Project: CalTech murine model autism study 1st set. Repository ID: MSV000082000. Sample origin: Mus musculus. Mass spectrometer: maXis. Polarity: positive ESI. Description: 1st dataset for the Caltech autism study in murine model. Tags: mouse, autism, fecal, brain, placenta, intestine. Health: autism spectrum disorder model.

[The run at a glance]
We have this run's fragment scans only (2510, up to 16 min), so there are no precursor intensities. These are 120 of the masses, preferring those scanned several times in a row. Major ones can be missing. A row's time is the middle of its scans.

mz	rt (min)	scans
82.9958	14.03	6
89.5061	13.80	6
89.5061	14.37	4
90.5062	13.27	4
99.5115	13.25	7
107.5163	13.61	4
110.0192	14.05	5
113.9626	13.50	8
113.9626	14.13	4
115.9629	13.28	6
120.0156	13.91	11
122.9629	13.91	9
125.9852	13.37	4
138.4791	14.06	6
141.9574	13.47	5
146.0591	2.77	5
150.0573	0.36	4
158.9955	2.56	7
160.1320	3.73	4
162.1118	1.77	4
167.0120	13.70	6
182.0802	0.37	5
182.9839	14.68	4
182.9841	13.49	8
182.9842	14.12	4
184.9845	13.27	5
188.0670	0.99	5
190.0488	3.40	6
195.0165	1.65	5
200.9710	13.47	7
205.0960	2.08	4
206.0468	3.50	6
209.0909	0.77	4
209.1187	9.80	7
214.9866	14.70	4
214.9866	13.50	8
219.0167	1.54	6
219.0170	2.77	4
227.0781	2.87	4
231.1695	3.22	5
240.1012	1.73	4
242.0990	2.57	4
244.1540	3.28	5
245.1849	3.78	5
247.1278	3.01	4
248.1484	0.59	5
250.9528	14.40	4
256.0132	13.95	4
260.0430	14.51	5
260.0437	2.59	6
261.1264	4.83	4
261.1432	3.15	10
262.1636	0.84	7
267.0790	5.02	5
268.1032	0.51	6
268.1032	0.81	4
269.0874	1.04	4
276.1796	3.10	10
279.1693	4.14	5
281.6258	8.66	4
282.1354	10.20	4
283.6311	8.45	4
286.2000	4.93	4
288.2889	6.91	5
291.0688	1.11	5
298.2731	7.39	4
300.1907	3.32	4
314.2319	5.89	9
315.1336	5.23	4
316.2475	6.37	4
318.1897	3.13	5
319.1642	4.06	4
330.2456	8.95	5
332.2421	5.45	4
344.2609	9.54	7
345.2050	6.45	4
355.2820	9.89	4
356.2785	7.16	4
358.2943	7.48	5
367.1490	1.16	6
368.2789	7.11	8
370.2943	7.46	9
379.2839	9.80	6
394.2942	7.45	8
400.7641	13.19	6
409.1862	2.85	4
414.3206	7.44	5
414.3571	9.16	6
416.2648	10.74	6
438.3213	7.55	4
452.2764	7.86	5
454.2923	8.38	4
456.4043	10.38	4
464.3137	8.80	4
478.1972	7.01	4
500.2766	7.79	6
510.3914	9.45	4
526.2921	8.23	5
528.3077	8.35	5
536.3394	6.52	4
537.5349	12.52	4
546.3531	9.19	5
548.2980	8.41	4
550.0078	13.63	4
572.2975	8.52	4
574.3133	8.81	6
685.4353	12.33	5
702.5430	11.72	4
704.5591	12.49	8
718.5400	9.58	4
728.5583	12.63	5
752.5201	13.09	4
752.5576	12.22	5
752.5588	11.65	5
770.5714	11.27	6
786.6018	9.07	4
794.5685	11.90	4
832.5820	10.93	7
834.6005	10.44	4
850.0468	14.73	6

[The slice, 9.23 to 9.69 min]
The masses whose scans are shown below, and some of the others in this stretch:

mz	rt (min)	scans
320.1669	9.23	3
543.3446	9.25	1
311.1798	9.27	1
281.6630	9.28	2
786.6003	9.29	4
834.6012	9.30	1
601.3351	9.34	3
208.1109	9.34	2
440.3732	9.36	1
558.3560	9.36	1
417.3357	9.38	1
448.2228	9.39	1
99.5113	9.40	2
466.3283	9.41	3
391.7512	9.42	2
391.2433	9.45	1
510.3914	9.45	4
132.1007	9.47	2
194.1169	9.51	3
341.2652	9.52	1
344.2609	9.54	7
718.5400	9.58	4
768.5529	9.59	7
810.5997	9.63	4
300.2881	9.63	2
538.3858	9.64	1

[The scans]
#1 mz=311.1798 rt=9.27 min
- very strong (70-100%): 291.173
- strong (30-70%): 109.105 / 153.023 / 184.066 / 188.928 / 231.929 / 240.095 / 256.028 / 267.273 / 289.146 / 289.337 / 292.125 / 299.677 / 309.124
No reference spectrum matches. Formula: undetermined. Losses from the precursor: HF to 291.173.

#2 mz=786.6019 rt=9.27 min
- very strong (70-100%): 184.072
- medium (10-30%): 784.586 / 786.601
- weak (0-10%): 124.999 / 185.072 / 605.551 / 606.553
Lipid: PC 36:2 (C44H84NO8P, [M+H]+). Only the total of carbons and double bonds is known.
Peak assignments:
786.601 = C44H85NO8P+ (precursor)
184.072 = C5H15NO4P+

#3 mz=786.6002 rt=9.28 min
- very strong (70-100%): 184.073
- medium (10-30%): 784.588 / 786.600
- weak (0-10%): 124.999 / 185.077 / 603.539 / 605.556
Lipid: PC 36:2 (C44H84NO8P, [M+H]+). Sum composition; the individual chains are not resolved.
Peak assignments:
786.600 = C44H85NO8P+ (precursor)
605.556 = C36H78O4P+ (C8H7NO4 lost)
184.073 = C5H15NO4P+

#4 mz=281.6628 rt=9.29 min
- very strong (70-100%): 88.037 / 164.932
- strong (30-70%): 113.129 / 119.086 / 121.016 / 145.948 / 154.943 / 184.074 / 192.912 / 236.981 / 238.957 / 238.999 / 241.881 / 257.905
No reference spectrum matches. Formula: undetermined.

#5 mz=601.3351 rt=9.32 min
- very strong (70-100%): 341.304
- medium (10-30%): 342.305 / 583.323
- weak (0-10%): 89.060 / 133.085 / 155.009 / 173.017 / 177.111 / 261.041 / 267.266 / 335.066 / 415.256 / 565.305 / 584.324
[M+H]+ of LPI 18:0, C27H53O12P. Estimated probability 0.91.
Peak assignments:
583.323 = C27H52O11P+ (H2O lost)
341.304 = C21H41O3+
267.266 = C18H35O+
177.111 = C8H17O4+
155.009 = C3H8O5P+
133.085 = C6H13O3+
89.060 = C4H9O2+

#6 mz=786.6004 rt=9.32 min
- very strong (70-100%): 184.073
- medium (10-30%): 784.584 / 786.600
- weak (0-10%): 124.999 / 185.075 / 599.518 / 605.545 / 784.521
Fragments are those of a phosphatidylcholine. Mass fits PC 36:2, C44H84NO8P, as [M+H]+. Only the total of carbons and double bonds is known.
Peak assignments:
786.600 = C44H85NO8P+ (precursor)
605.545 = C39H73O4+ (C5H12NO4P lost)
184.073 = C5H15NO4P+

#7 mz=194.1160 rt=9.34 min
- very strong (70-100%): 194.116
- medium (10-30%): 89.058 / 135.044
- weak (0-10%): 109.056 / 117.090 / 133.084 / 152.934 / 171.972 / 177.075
Tentative composition C11H16NO2+. This scan alone may not settle the call.

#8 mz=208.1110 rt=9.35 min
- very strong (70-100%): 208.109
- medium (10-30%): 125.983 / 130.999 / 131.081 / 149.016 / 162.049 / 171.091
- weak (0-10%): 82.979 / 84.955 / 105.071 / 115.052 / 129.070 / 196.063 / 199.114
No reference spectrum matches. Formula: undetermined. Fragments with one fitting formula: 129.070 C10H9+.

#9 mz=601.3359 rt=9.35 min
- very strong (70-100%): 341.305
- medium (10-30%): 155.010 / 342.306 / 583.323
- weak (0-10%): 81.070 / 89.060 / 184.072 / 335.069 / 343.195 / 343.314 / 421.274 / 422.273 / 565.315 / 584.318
[M+H]+ of LPI 18:0, C27H53O12P. Estimated probability 0.92.
Peak assignments:
583.323 = C27H52O11P+ (H2O lost)
341.305 = C21H41O3+
155.010 = C3H8O5P+

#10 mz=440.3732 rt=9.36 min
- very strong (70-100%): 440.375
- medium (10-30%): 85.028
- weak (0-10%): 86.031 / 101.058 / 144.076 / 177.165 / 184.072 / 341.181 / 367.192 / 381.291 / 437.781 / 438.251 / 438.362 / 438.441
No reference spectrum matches. Formula: undetermined. Fragments with one fitting formula: 85.028 C4H5O2+.

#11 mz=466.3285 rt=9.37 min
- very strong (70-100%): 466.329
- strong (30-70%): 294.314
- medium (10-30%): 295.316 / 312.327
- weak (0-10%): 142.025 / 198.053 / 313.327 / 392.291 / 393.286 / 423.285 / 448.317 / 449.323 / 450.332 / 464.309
C23H49NO6P+; most likely C23H48NO6P as [M+H]+. No structure assigned. Estimated probability 0.93. Class: Glycerophospholipids.
Possible structures for C23H48NO6P [M+H]+ (probability):
CCCCCCCCC=CCCCCCCCCNCCOP(=O)(O)OCC(O)CO (in silico), p=0.09
not listed, p=0.91
Peak assignments:
466.329 = C23H49NO6P+ (precursor)
448.317 = C23H47NO5P+ (H2O lost)
423.285 = C21H44O6P+ (C2H5N lost)
392.291 = C20H43NO4P+ (C3H6O2 lost)
294.314 = C20H40N+ (C3H9O6P lost)
142.025 = C2H9NO4P+

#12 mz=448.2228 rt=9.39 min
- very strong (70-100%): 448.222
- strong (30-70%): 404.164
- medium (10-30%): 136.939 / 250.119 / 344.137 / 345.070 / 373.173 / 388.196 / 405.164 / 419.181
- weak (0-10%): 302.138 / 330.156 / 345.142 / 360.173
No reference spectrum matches. Formula: undetermined.

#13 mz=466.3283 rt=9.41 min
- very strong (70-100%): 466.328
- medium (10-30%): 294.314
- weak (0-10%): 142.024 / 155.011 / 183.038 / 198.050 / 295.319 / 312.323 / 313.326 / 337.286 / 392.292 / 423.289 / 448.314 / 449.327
C23H49NO6P+; most likely C23H48NO6P as [M+H]+. No structure assigned. Estimated probability 0.94.
Possible structures for C23H48NO6P [M+H]+ (probability):
CCCCCCCCC=CCCCCCCCCNCCOP(=O)(O)OCC(O)CO (in silico), p=0.09
not listed, p=0.91
Peak assignments:
466.328 = C23H49NO6P+ (precursor)
448.314 = C23H47NO5P+ (H2O lost)
392.292 = C20H43NO4P+ (C3H6O2 lost)
337.286 = C18H42O3P+ (C5H7NO3 lost)
312.323 = C20H42NO+ (C3H7O5P lost)
294.314 = C20H40N+ (C3H9O6P lost)

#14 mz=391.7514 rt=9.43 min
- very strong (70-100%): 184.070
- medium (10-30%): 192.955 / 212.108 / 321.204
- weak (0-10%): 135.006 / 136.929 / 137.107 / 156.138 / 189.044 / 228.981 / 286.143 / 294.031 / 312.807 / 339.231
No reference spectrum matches. Formula: undetermined. Fragments with one fitting formula: 137.107 C8H13N2+.

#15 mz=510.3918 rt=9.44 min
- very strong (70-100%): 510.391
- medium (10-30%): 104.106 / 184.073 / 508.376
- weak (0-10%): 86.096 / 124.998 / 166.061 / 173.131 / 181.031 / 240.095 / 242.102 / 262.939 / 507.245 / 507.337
The ion is C26H57NO6P+. Estimated probability 1.00. Class: Glycerophospholipids.
Peak assignments:
510.391 = C26H57NO6P+ (precursor)
184.073 = C5H15NO4P+
173.131 = C13H17+
166.061 = C5H13NO3P+
104.106 = C5H14NO+
86.096 = C5H12N+

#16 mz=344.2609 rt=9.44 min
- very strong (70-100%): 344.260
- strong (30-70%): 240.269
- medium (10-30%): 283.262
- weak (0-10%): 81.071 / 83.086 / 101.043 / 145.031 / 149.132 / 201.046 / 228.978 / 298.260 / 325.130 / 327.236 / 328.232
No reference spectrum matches. Formula: undetermined. Fragments with one fitting formula: 83.086 C6H11+, 81.071 C6H9+.

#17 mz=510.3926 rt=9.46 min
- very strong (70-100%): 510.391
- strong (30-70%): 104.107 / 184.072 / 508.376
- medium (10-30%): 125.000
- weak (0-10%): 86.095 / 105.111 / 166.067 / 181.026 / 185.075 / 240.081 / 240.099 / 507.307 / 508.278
The ion is C26H57NO6P+. Estimated probability 1.00.
Peak assignments:
510.391 = C26H57NO6P+ (precursor)
184.072 = C5H15NO4P+
181.026 = C5H10O5P+
125.000 = C2H6O4P+
104.107 = C5H14NO+
86.095 = C5H12N+

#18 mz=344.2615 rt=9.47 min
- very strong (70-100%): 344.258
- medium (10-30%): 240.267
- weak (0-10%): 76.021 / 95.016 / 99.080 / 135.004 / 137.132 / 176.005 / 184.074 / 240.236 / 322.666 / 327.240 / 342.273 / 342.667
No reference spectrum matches. Formula: undetermined. Fragments with one fitting formula: 137.132 C10H17+.

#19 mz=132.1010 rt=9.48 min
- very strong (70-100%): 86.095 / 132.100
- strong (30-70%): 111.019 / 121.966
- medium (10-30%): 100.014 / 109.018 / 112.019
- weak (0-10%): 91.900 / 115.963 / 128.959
Tentative composition C6H14NO2+. This scan alone may not settle the call.

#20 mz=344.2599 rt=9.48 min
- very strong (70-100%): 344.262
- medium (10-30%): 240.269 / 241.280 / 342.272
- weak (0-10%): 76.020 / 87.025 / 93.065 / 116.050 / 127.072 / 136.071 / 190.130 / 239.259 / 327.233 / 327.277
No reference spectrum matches. Formula: undetermined. Losses from the precursor: NH3 to 327.233. Fragments with one fitting formula: 116.050 C8H6N+.

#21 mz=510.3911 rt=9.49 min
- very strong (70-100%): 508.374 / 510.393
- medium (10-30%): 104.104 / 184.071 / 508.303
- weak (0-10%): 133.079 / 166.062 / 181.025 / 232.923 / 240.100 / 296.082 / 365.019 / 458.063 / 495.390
C26H57NO6P+; most likely C26H56NO6P as [M+H]+. No structure assigned.

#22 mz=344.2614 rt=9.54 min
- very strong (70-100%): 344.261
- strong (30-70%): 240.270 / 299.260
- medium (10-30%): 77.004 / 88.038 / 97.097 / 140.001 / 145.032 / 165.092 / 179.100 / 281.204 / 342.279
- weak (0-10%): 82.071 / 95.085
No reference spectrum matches. Formula: undetermined. Fragments with one fitting formula: 95.085 C7H11+, 88.038 C3H6NO2+.

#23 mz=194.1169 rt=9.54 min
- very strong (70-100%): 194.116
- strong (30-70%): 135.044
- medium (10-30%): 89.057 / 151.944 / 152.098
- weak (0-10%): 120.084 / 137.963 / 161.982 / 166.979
Tentative composition C11H16NO2+.

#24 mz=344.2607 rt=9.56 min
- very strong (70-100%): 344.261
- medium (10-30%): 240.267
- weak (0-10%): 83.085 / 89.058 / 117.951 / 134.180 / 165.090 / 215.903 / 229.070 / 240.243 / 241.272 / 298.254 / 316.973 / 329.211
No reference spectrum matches. Formula: undetermined. Losses from the precursor: CH2O2 to 298.254. Fragments with one fitting formula: 89.058 C4H9O2+, 83.085 C6H11+. Possible markers: 89.058 (polyethylene glycol unit).

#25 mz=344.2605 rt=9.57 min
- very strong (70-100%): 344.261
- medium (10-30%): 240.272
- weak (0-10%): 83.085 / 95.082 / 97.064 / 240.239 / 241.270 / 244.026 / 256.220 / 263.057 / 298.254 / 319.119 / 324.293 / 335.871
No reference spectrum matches. Formula: undetermined. Losses from the precursor: CH2O2 to 298.254. Fragments with one fitting formula: 83.085 C6H11+.

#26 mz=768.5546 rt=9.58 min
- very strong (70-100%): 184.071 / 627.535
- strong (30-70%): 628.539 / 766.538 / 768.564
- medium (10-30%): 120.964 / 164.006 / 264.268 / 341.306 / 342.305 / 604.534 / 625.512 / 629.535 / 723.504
The ion is C43H79NO8P+. Estimated probability 0.95. Class: Glycerophospholipids.
Peak assignments:
628.539 = C37H75NO4P+ (C6H4O4 lost)
627.535 = C41H71O4+ (C2H8NO4P lost)
604.534 = C35H75NO4P+ (C8H4O4 lost)
264.268 = C18H34N+
184.071 = C5H15NO4P+

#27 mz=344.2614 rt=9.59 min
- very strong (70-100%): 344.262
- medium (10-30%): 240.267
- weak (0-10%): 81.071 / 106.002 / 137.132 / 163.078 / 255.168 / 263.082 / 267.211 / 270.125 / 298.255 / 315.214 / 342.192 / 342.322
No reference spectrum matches. Ranked ion formulas (unconfirmed): C19H38NO2S+ 0.13. Losses from the precursor: CH2O2 to 298.255. Fragments with one fitting formula: 137.132 C10H17+, 81.071 C6H9+.

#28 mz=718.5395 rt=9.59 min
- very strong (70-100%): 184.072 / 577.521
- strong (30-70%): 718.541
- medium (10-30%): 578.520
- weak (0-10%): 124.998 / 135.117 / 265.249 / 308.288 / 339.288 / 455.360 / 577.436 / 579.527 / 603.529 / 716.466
The ion is C39H77NO8P+. Estimated probability 1.00. Class: Glycerophospholipids.
Peak assignments:
718.541 = C39H77NO8P+ (precursor)
578.520 = C33H73NO4P+ (C6H4O4 lost)
455.360 = C27H52O3P+
339.288 = C21H39O3+
184.072 = C5H15NO4P+

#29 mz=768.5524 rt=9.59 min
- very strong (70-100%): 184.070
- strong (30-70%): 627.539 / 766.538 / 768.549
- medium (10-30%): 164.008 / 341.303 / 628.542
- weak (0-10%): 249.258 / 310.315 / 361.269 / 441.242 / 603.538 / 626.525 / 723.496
The ion is C43H79NO8P+.

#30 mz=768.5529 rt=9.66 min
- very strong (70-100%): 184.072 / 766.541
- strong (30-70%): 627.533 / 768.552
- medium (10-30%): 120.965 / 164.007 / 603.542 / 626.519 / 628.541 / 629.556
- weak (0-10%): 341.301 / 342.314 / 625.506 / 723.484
Tentative composition C43H79NO8P+. Estimated probability 0.82. Class: Glycerophospholipids.
Peak assignments:
768.552 = C43H79NO8P+ (precursor)
628.541 = C37H75NO4P+ (C6H4O4 lost)
627.533 = C41H71O4+ (C2H8NO4P lost)
626.519 = C37H73NO4P+ (C6H6O4 lost)
342.314 = C24H40N+
341.301 = C21H41O3+
184.072 = C5H15NO4P+

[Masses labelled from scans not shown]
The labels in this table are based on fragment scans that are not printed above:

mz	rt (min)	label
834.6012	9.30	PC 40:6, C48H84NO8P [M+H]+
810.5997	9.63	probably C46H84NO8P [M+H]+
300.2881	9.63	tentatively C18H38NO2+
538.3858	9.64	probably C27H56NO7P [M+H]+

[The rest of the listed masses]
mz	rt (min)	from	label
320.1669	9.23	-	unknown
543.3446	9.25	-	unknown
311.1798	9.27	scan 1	unknown
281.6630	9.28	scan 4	unknown
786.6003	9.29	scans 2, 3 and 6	PC 36:2, C44H84NO8P [M+H]+
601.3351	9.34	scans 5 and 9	LPI 18:0, C27H53O12P [M+H]+
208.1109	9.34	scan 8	unknown
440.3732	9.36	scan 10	unknown
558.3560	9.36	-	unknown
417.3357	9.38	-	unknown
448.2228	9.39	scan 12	unknown
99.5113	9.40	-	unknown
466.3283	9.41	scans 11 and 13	probably C23H48NO6P [M+H]+
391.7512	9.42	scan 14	unknown
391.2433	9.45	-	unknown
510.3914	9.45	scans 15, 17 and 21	probably C26H56NO6P [M+H]+
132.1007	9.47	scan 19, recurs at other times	tentatively C6H14NO2+ (perhaps background, or a peak's tail)
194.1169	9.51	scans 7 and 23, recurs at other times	tentatively C11H16NO2+ (perhaps background, or a peak's tail)
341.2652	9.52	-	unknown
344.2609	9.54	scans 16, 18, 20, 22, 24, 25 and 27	unknown
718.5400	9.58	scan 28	C39H77NO8P+
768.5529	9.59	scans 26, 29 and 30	C43H79NO8P+